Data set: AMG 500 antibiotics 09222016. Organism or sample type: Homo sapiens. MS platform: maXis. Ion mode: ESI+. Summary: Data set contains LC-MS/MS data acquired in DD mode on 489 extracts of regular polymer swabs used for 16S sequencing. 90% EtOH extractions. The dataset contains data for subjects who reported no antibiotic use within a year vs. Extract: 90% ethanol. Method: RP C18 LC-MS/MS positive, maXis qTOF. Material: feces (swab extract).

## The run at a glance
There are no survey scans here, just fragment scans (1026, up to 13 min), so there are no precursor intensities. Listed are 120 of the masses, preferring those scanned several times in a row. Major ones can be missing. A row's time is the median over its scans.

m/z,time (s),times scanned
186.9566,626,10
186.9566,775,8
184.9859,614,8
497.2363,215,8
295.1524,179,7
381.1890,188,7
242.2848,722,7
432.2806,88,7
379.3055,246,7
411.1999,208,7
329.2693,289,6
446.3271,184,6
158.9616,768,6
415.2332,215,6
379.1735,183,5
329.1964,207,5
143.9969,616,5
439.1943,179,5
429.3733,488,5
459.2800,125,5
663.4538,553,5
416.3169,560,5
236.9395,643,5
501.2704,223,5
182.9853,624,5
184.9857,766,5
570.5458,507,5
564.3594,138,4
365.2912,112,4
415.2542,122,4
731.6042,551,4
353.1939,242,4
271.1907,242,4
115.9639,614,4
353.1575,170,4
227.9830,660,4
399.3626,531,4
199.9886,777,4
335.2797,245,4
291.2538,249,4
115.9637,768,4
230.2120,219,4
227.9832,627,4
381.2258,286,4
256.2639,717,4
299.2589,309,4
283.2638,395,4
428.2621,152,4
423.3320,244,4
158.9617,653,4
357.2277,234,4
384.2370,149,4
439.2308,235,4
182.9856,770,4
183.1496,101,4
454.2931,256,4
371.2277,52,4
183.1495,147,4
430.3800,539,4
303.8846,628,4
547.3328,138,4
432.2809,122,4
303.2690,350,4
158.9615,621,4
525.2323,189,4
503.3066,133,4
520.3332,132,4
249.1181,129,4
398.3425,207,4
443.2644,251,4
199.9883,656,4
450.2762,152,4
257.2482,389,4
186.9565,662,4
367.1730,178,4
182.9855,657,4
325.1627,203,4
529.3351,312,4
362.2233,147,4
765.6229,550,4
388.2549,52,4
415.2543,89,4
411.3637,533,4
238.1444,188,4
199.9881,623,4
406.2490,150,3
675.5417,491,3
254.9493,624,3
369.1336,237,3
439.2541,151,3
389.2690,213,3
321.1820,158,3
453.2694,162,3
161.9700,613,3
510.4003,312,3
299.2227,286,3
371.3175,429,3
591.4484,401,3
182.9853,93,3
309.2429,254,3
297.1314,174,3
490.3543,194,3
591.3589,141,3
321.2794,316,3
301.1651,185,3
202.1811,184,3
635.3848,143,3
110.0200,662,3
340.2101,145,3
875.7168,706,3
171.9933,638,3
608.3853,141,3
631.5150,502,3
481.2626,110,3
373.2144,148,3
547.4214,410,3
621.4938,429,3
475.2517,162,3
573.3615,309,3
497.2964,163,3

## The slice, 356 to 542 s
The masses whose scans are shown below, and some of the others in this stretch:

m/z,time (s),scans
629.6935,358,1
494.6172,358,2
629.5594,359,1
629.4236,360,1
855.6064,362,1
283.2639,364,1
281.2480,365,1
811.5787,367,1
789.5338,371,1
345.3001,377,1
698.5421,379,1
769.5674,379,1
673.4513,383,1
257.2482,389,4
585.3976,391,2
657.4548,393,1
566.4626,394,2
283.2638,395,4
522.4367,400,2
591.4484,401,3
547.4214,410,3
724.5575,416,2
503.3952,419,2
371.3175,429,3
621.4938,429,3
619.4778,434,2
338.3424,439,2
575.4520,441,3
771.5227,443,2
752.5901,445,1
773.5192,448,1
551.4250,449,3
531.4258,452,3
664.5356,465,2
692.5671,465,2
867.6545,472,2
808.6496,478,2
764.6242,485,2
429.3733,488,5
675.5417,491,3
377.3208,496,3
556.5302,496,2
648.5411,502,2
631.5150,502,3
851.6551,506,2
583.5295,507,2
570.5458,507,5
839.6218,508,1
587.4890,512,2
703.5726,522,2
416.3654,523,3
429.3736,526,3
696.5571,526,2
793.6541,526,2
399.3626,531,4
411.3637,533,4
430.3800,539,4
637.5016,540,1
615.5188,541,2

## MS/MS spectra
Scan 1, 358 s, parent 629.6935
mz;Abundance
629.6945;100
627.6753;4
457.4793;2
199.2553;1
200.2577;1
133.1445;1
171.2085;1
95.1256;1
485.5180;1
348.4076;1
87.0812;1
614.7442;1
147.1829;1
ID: Low-mass fragments fit 133.1445 C5H17N4+, 87.0812 C5H11O+.

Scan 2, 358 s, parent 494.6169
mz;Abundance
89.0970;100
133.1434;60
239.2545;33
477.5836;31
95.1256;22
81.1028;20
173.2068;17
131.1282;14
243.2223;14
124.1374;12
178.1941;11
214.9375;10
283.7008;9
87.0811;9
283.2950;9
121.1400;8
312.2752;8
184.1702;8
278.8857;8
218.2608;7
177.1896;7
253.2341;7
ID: Low-mass fragments fit 131.1282 C5H15N4+, 89.0970 C5H13O+, 87.0811 C5H11O+.

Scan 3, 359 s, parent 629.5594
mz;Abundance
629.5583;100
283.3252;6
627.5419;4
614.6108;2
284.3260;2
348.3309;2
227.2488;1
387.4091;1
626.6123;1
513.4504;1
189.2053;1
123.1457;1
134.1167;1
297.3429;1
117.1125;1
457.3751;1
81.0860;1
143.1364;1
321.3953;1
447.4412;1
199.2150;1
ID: Low-mass fragments fit 134.1167 C6H16NO2+, 117.1125 C4H13N4+.

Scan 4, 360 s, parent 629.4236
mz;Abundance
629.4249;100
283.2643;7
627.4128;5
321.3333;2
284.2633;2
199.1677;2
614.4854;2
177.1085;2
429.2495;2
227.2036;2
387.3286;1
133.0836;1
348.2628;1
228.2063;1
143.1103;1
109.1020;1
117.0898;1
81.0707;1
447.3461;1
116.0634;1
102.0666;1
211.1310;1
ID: Tentative composition C32H62NaO10+. A better scan would help confirm this.

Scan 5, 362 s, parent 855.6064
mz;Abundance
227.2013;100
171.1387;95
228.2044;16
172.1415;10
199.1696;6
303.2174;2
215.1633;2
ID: Tentatively CCCCCCCCCCCC(=O)OCCOCCOCCOCCOCCOCCOCCOCCOCCOCCOCCOCCOC(=O)CCCCCCC or a related isomer (C44H86O15, [M+H]+). Confidence 0.52.
Candidates for C44H86O15 [M+H]+, with the chance of each:
- 0.42 CCCCCCCCCCCC(=O)OCCOCCOCCOCCOCCOCCOCCOCCOCCOCCOCCOCCOC(=O)CCCCCCC
- 0.05 CCCCCCCCCCCC(=O)OCCOCCOCCOCCOCCOCCOCCOCCOCCOCCOCCOCCOC(=O)C(CC)CCCC
- 0.53 not listed
Fragment ions:
- 171.1387: C10H19O2+
- 199.1696: C12H23O2+
- 227.2013: C14H27O2+

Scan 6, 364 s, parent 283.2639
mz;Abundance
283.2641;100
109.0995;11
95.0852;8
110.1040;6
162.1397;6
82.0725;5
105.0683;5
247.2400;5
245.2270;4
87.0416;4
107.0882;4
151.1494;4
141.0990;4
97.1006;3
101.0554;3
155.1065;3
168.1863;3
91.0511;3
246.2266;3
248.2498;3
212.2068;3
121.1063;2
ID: Ion formula C18H35O2+; adduct and structure open.

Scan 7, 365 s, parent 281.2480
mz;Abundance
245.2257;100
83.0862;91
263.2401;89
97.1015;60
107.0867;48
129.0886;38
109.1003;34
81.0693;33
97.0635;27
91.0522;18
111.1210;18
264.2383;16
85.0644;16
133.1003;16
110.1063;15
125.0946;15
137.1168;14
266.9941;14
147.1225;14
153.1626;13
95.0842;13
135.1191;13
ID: Ion formula C18H33O2+; adduct and structure open.

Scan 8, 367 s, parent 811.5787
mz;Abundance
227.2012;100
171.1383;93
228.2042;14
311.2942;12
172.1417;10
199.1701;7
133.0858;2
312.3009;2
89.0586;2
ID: Likely CCCCCCCCCCCC(=O)OCCOCCOCCOCCOCCOCCOCCOCCOCCOCCOCCOC(=O)CCCCCCC or a close isomer (C42H82O14, [M+H]+). Confidence 0.72.
Fragment ions:
- 171.1383: C10H19O2+
- 199.1701: C12H23O2+
- 227.2012: C14H27O2+
- 311.2942: C20H39O2+

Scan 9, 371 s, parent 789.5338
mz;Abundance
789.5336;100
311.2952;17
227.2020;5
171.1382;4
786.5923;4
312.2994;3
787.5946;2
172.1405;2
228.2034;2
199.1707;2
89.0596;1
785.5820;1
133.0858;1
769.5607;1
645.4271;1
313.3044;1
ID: Tentative composition C40H78NaO13+. Another ion of the same compound would help confirm this. Confidence 0.56.
Fragment ions:
- 89.0596: C4H9O2+
- 133.0858: C6H13O3+
- 171.1382: C10H19O2+
- 311.2952: C20H39O2+
- 789.5336: C40H78NaO13+ precursor

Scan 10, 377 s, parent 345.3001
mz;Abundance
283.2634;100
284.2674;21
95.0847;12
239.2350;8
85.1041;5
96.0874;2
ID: Tentatively 2-(2-hydroxyethoxy)ethyl hexadecanoate, CCCCCCCCCCCCCCCC(=O)OCCOCCO or a related isomer (C20H40O4, [M+H]+). Confidence 0.61. Likely class: Fatty Acyls. A better scan would help confirm this.
Fragment ions:
- 95.0847: C7H11+
- 283.2634: C18H35O2+

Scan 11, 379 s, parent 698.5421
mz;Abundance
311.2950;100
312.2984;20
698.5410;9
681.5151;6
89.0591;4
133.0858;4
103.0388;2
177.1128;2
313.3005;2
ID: Likely CCCCCCCCCCCCCCCCCC(=O)OCCOCCOCCOCCOCCOCCOCCOCCOCCO or a close isomer (C36H72O11, [M+NH4]+). Confidence 0.70. Likely class: Fatty Acyls.
Fragment ions:
- 89.0591: C4H9O2+
- 311.2950: C20H39O2+
- 681.5151: C36H73O11+
- 698.5410: C36H76NO11+ precursor

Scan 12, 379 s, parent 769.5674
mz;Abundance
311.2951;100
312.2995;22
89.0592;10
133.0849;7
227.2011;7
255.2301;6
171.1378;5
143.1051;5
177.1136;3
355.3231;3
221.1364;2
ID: Tentatively CCCCCCCCCCCCCCCCCC(=O)OCCOCCOCCOCCOCCOCCOCCOCCOCCOCCOCCO or a related isomer (C40H80O13, [M+H]+). Confidence 0.66.
Fragment ions:
- 89.0592: C4H9O2+
- 133.0849: C6H13O3+
- 171.1378: C10H19O2+
- 227.2011: C14H27O2+
- 255.2301: C16H31O2+
- 311.2951: C20H39O2+

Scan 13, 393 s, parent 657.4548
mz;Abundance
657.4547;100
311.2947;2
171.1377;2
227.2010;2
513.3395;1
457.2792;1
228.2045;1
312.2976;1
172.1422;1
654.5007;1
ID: Likely formula C34H66O10 ([M+Na]+, ion C34H66NaO10+). Confidence 0.88. Likely class: Fatty Acyls.
Candidates for C34H66O10 [M+Na]+, with the chance of each:
- 0.48 CCCCCCCCCCCC(=O)OCCOCCOCCOCCOCCOCCOCCOC(=O)CCCCCCC
- 0.24 CCCCCCCCCCCC(=O)OCCOCCOCCOCCOCCOCCOCCOC(=O)C(CC)CCCC
- 0.28 not listed
Fragment ions:
- 171.1377: C10H19O2+
- 227.2010: C14H27O2+
- 311.2947: C20H39O2+
- 457.2792: C22H42NaO8+
- 513.3395: C26H50NaO8+
- 657.4547: C34H66NaO10+ precursor

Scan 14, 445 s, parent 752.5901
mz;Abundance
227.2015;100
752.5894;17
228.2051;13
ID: Likely CCCCCCCCCCCC(=O)OCCOCCOCCOCCOCCOCCOCCOCCOC(=O)CCCCCCCCCCC or a close isomer (C40H78O11, [M+NH4]+). Confidence 0.79.
Fragment ions:
- 227.2015: C14H27O2+
- 752.5894: C40H82NO11+ precursor

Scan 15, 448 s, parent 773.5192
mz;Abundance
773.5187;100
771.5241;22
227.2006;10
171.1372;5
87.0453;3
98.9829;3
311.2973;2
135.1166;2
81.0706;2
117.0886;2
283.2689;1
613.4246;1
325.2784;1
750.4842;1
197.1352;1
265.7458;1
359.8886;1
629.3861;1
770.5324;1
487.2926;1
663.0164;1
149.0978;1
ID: Comes out with scan 14, and together they fit one molecule, C40H78O11, as [M+NH4]+ there and [M+K]+ here. The ion is then C40H78KO11+.

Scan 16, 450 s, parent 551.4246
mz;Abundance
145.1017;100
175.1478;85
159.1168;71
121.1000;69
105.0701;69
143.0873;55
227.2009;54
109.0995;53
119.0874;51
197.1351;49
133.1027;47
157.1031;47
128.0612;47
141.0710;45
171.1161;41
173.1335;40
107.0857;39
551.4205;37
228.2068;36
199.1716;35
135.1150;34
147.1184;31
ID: Tentative composition C40H55O+. Confidence 0.86. Likely class: Prenol lipids.
Candidates for C40H54O [M+H]+, with the chance of each:
- 0.11 CC(C=CC1=C(C)CCCC1(C)C)=CC=CC1=CC=C(C=O)C(C)(C=CC=C(C)C=CC2=C(C)CCCC2(C)C)C1
- 0.89 not listed
Fragment ions:
- 105.0701: C8H9+
- 107.0857: C8H11+
- 121.1000: C9H13+
- 128.0612: C10H8+•
- 145.1017: C11H13+
- 159.1168: C12H15+
- 171.1161: C13H15+
- 173.1335: C13H17+
- 175.1478: C13H19+
- 551.4205: C40H55O+ precursor

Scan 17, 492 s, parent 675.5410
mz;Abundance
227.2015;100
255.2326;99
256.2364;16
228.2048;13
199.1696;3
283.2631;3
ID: Tentative composition C38H75O9+. Another ion of the same compound would help confirm this. Confidence 0.51.
Fragment ions:
- 227.2015: C14H27O2+
- 255.2326: C16H31O2+

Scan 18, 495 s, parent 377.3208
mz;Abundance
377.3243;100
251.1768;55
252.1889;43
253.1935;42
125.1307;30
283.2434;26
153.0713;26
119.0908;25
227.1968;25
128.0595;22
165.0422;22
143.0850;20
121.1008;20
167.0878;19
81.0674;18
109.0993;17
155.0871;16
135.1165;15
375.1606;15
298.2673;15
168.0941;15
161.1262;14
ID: Low-mass fragments fit 143.0850 C11H11+, 135.1165 C10H15+, 121.1008 C9H13+.

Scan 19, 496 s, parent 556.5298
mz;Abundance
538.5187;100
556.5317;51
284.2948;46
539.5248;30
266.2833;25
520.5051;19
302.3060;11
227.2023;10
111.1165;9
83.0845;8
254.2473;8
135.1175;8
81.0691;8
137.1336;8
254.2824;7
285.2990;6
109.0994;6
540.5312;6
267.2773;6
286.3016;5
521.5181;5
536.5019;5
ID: Probably Cer 34:0;O3, C34H69NO4, as [M+H]+. Confidence 0.83.
Fragment ions:
- 81.0691: C6H9+
- 83.0845: C6H11+
- 111.1165: C8H15+
- 135.1175: C10H15+
- 254.2473: C16H32NO+
- 254.2824: C17H36N+
- 266.2833: C18H36N+
- 284.2948: C18H38NO+
- 302.3060: C18H40NO2+
- 520.5051: C34H66NO2+
- 538.5187: C34H68NO3+
- 556.5317: C34H70NO4+ precursor

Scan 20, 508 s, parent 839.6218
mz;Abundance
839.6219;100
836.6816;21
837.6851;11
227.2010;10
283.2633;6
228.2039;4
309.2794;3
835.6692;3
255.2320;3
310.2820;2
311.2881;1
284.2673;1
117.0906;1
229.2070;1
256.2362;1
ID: Tentative composition C46H88NaO11+. Another ion of the same compound would help confirm this.

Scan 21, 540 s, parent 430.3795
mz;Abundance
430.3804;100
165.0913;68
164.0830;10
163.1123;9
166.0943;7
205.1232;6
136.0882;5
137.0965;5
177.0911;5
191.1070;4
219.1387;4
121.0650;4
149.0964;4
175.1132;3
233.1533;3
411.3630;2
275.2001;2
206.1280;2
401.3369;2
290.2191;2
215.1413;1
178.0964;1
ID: Low-mass fragments fit 163.1123 C11H15O+, 149.0964 C10H13O+, 137.0965 C9H13O+.

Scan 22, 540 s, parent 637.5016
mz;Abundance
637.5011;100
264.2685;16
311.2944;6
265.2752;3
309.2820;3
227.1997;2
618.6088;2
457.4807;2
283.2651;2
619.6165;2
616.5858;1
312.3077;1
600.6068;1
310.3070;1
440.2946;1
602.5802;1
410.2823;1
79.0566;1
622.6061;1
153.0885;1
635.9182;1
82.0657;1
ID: A weak lead: HexCer 27:0;O3, C33H65NO9, [M+NH4]+. A better scan would help confirm this. Confidence 0.65.
Fragment ions:
- 82.0657: C5H8N+
- 227.1997: C14H27O2+
- 264.2685: C18H34N+
- 311.2944: C20H39O2+
- 637.5011: C33H69N2O9+ precursor

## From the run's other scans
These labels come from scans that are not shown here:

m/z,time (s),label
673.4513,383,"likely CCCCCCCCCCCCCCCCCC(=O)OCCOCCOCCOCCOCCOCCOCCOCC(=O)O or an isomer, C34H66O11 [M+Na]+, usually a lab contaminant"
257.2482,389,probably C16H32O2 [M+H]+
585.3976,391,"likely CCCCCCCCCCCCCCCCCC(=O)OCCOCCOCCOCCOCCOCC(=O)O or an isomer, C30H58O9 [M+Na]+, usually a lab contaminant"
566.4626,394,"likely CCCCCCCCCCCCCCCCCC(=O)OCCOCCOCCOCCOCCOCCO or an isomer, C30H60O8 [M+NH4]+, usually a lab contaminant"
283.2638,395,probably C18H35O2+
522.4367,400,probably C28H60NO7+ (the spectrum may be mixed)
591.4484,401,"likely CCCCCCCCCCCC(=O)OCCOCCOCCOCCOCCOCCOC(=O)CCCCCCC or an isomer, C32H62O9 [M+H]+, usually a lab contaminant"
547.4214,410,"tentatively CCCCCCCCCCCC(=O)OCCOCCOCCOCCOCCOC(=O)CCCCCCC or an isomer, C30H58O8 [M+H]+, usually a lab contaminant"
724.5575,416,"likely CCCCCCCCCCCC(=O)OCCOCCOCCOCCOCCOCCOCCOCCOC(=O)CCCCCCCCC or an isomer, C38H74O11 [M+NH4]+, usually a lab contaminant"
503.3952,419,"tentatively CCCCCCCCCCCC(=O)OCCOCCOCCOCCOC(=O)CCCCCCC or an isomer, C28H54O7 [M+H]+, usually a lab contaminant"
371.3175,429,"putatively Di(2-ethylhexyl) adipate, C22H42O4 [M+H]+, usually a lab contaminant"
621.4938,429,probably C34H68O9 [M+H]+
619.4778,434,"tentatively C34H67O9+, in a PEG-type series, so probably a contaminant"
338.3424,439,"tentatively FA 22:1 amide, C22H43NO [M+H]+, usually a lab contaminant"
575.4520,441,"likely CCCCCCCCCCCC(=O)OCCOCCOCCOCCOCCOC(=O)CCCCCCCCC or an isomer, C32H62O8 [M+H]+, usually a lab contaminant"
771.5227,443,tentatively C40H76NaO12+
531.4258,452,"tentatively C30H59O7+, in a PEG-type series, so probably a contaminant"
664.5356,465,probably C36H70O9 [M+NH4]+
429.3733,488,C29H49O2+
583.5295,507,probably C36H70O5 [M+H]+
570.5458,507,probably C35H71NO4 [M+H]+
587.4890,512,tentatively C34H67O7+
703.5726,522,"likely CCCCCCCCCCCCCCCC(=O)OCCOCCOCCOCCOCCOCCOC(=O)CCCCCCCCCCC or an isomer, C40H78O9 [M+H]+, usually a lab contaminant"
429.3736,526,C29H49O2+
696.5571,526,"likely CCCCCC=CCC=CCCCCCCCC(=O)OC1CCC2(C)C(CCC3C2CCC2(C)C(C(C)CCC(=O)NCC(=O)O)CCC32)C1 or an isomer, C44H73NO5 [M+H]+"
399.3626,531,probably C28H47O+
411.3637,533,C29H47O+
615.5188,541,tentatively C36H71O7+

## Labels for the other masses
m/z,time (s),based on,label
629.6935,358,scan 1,not assigned
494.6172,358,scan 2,not assigned
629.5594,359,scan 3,not assigned
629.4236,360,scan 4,tentatively C32H62NaO10+
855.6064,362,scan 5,"tentatively CCCCCCCCCCCC(=O)OCCOCCOCCOCCOCCOCCOCCOCCOCCOCCOCCOCCOC(=O)CCCCCCC or an isomer, C44H86O15 [M+H]+, usually a lab contaminant"
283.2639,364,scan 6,probably C18H35O2+
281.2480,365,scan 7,probably C18H33O2+
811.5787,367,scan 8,"likely CCCCCCCCCCCC(=O)OCCOCCOCCOCCOCCOCCOCCOCCOCCOCCOCCOC(=O)CCCCCCC or an isomer, C42H82O14 [M+H]+, usually a lab contaminant"
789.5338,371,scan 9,tentatively C40H78NaO13+
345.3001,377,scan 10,"tentatively 2-(2-hydroxyethoxy)ethyl hexadecanoate or an isomer, C20H40O4 [M+H]+, usually a lab contaminant"
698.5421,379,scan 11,"likely CCCCCCCCCCCCCCCCCC(=O)OCCOCCOCCOCCOCCOCCOCCOCCOCCO or an isomer, C36H72O11 [M+NH4]+, usually a lab contaminant"
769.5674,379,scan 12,"tentatively CCCCCCCCCCCCCCCCCC(=O)OCCOCCOCCOCCOCCOCCOCCOCCOCCOCCOCCO or an isomer, C40H80O13 [M+H]+, usually a lab contaminant"
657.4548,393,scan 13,probably C34H66O10 [M+Na]+
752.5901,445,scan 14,"likely CCCCCCCCCCCC(=O)OCCOCCOCCOCCOCCOCCOCCOCCOC(=O)CCCCCCCCCCC or an isomer, C40H78O11 [M+NH4]+, usually a lab contaminant"
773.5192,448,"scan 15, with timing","probably [M+K]+ of the molecule that gives 752.5901 (C40H78O11), usually a lab contaminant"
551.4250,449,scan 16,tentatively C40H55O+
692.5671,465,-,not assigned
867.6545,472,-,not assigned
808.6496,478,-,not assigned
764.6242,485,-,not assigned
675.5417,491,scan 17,tentatively C38H75O9+
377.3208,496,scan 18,not assigned
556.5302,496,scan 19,"likely Cer 34:0;O3, C34H69NO4 [M+H]+"
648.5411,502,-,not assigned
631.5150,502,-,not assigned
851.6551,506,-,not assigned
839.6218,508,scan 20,tentatively C46H88NaO11+
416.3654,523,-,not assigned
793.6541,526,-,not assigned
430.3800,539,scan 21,not assigned
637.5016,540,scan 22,"tentatively HexCer 27:0;O3, C33H65NO9 [M+NH4]+"

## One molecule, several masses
- At 445 s, 2 masses probably come from one molecule, likely CCCCCCCCCCCC(=O)OCCOCCOCCOCCOCCOCCOCCOCCOC(=O)CCCCCCCCCCC or an isomer (C40H78O11), usually a lab contaminant: 752.5901 [M+NH4]+ and 773.5192 [M+K]+.